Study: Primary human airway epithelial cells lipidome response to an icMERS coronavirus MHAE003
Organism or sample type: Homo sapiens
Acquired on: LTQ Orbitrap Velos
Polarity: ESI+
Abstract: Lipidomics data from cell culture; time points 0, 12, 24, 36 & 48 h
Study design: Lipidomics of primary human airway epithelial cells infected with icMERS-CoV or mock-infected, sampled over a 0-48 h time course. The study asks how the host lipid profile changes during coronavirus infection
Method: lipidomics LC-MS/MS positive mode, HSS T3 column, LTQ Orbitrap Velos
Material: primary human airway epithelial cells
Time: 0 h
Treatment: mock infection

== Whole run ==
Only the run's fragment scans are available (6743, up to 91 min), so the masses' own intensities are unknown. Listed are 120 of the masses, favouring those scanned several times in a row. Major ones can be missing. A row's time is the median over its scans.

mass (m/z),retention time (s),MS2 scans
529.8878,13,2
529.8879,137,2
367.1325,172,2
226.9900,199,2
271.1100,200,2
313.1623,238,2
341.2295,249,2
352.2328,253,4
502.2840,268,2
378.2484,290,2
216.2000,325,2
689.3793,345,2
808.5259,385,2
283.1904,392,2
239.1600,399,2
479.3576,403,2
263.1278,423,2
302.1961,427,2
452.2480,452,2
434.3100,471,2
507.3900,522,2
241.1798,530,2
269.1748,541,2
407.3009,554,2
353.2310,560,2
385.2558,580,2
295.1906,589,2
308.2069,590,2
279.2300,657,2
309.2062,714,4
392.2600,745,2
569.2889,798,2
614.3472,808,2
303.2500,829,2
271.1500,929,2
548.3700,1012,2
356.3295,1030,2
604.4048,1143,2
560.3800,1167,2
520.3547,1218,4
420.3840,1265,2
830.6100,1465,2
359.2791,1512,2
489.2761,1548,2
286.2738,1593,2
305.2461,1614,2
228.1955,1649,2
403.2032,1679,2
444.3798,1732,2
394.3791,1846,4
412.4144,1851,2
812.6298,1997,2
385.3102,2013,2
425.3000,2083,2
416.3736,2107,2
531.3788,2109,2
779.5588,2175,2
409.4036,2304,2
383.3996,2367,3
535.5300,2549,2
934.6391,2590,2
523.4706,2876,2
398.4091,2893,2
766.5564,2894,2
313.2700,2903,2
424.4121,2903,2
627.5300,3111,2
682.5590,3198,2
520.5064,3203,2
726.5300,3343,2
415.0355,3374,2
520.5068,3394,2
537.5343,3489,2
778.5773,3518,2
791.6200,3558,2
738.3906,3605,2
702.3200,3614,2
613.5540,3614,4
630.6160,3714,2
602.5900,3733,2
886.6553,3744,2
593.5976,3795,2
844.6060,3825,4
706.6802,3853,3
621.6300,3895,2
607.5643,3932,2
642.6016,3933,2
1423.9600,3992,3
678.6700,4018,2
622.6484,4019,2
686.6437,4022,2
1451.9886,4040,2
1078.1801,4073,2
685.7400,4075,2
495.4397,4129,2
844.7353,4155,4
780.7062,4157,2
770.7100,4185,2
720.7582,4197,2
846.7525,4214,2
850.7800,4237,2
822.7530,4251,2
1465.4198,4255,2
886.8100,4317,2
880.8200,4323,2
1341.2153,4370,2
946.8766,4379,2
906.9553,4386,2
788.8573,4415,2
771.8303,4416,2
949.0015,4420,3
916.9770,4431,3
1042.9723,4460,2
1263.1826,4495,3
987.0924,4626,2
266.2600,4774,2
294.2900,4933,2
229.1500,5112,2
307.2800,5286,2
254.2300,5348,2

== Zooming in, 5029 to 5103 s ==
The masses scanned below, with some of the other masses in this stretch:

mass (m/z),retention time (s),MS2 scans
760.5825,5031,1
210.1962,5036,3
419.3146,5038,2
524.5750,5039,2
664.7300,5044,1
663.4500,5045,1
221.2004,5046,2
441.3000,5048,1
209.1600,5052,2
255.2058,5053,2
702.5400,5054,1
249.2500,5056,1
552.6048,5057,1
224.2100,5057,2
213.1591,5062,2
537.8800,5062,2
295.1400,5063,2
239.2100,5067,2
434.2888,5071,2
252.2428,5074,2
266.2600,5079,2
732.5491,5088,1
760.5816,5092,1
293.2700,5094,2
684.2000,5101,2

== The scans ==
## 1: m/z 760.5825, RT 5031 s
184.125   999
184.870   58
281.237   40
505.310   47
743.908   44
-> Best ion formula, uncertain: C42H83NO8P+. Estimated probability 0.83.

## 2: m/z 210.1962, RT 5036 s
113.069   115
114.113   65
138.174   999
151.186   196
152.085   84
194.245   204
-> The ion is C12H24N3+. A better scan would help confirm this. Some main peaks are unassigned, so the spectrum may be mixed.

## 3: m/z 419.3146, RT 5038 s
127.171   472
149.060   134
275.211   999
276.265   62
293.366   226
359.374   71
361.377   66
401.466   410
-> Best ion formula, uncertain: C26H43O4+. A better scan would help confirm this. Some main peaks are unassigned, so the spectrum may be mixed.

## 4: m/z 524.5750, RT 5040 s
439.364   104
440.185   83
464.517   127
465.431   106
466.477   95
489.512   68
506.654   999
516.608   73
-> Best ion formula, uncertain: C35H74NO+.

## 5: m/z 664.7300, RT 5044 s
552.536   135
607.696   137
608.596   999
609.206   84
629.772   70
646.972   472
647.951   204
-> Likely inorganic or metal-containing ion. Estimated probability 0.80.

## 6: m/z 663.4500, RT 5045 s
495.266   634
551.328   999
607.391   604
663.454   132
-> [M+H]+ of C42H63O4P, probably Tris(2,4-di-tert-butylphenyl)phosphate, CC(C)(C)c1ccc(OP(=O)(Oc2ccc(C(C)(C)C)cc2C(C)(C)C)Oc2ccc(C(C)(C)C)cc2C(C)(C)C)c(C(C)(C)C)c1. Estimated probability 0.80. Likely class: Organic phosphoric acids and derivatives.
Annotated peaks:
  495.266 C30H40O4P+ loss of C12H24
  551.328 C34H48O4P+ loss of C8H16
  607.391 C38H56O4P+ loss of C4H8
  663.454 C42H64O4P+ precursor
Possible structures for C42H63O4P [M+H]+ (probability):
  Tris(2,4-di-tert-butylphenyl)phosphate, CC(C)(C)c1ccc(OP(=O)(Oc2ccc(C(C)(C)C)cc2C(C)(C)C)Oc2ccc(C(C)(C)C)cc2C(C)(C)C)c(C(C)(C)C)c1 80%
  tris(3,5-ditert-butylphenyl) phosphate, CC(C)(C)c1cc(OP(=O)(Oc2cc(C(C)(C)C)cc(C(C)(C)C)c2)Oc2cc(C(C)(C)C)cc(C(C)(C)C)c2)cc(C(C)(C)C)c1 4%
  something else 16%

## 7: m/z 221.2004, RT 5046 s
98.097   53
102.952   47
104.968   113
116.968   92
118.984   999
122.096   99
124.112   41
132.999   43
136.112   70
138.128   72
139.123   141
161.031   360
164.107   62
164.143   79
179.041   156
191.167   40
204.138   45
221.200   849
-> Best ion formula, uncertain: C14H25N2+. This ion alone may not settle the call.

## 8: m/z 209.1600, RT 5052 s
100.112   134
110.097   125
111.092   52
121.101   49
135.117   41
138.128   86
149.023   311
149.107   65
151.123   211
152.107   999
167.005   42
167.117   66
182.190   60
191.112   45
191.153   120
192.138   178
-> No annotation.

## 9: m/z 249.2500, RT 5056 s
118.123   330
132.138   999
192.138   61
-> Unknown.

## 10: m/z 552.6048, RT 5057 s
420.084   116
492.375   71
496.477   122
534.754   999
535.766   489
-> Likely inorganic or metal-containing ion. Estimated probability 0.65.

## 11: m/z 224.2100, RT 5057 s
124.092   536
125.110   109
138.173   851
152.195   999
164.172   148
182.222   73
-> The ion is C13H26N3+. A better scan would help confirm this. Some main peaks are unassigned, so the spectrum may be mixed.

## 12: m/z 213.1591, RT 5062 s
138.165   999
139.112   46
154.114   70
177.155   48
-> The ion is C11H21N2O2+. A better scan would help confirm this. Some main peaks are unassigned, so the spectrum may be mixed.

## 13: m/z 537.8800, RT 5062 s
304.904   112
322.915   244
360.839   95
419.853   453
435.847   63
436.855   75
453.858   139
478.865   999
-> Likely inorganic or metal-containing ion. Estimated probability 0.80.

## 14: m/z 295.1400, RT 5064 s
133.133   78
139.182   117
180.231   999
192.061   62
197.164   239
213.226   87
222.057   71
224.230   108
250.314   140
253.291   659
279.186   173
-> Losses from the precursor: H3PO4 to 197.164. Fragments with one fitting formula: 133.133 C6H17N2O+.

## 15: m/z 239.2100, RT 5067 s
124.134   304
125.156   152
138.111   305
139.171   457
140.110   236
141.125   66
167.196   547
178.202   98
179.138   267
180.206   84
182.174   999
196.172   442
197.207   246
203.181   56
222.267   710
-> The ion is C14H27N2O+. A better scan would help confirm this. Some main peaks are unassigned, so the spectrum may be mixed.

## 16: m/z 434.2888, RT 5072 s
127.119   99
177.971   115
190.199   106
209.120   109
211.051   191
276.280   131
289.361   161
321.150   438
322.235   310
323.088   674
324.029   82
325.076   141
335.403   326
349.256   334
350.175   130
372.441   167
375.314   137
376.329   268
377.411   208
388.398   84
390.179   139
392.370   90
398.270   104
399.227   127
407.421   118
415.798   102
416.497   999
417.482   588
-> Best ion formula, uncertain: C25H40NO5+. A better scan would help confirm this. Some main peaks are unassigned, so the spectrum may be mixed.

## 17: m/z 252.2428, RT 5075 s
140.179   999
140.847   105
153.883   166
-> The ion is C15H30N3+. A better scan would help confirm this. Some main peaks are unassigned, so the spectrum may be mixed.

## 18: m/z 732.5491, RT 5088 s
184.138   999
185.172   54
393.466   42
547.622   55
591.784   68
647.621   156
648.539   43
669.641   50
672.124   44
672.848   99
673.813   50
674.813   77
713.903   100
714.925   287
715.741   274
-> Best ion formula, uncertain: C40H79NO8P+. A better scan would help confirm this. Estimated probability 0.66.

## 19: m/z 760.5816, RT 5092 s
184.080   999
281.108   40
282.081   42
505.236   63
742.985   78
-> The ion is C42H83NO8P+. A better scan would help confirm this.

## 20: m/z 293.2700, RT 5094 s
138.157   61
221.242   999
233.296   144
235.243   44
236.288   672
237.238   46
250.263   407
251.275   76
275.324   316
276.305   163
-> The ion is C17H33N4+. A better scan would help confirm this. Some main peaks are unassigned, so the spectrum may be mixed.

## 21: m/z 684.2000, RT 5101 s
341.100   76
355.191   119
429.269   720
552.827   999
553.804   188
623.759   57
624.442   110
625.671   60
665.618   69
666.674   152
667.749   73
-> Likely siloxane background ion. A better scan would help confirm this. Estimated probability 0.93.

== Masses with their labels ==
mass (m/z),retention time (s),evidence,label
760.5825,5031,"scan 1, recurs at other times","tentatively C42H83NO8P+ (perhaps background, or a peak's tail)"
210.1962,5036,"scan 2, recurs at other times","probably C12H24N3+ (the spectrum may be mixed) (perhaps background, or a peak's tail)"
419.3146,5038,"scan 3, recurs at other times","tentatively C26H43O4+ (the spectrum may be mixed) (perhaps background, or a peak's tail)"
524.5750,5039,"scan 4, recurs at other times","tentatively C35H74NO+ (perhaps background, or a peak's tail)"
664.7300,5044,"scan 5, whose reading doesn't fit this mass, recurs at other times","unknown (perhaps background, or a peak's tail)"
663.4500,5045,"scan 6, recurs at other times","likely Tris(2,4-di-tert-butylphenyl)phosphate, C42H63O4P [M+H]+, usually a lab contaminant (perhaps background, or a peak's tail)"
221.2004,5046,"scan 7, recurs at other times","tentatively C14H25N2+ (perhaps background, or a peak's tail)"
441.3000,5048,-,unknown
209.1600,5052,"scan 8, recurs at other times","unknown (perhaps background, or a peak's tail)"
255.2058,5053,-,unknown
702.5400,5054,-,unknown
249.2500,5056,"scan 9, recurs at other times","unknown (perhaps background, or a peak's tail)"
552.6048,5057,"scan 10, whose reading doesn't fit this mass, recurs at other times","unknown (perhaps background, or a peak's tail)"
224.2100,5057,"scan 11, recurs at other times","probably C13H26N3+ (the spectrum may be mixed) (perhaps background, or a peak's tail)"
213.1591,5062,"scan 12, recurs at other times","probably C11H21N2O2+ (the spectrum may be mixed) (perhaps background, or a peak's tail)"
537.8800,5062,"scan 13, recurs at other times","probably an inorganic or metal-containing ion (perhaps background, or a peak's tail)"
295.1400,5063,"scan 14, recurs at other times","unknown (perhaps background, or a peak's tail)"
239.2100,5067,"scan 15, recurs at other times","probably C14H27N2O+ (the spectrum may be mixed) (perhaps background, or a peak's tail)"
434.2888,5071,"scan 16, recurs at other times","tentatively C25H40NO5+ (the spectrum may be mixed) (perhaps background, or a peak's tail)"
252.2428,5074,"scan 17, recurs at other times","probably C15H30N3+ (the spectrum may be mixed) (perhaps background, or a peak's tail)"
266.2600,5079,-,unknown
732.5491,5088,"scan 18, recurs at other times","tentatively C40H79NO8P+ (perhaps background, or a peak's tail)"
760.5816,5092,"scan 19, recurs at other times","probably C42H83NO8P+ (perhaps background, or a peak's tail)"
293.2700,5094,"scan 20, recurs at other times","probably C17H33N4+ (the spectrum may be mixed) (perhaps background, or a peak's tail)"
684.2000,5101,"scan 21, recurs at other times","probably a siloxane background ion (perhaps background, or a peak's tail)"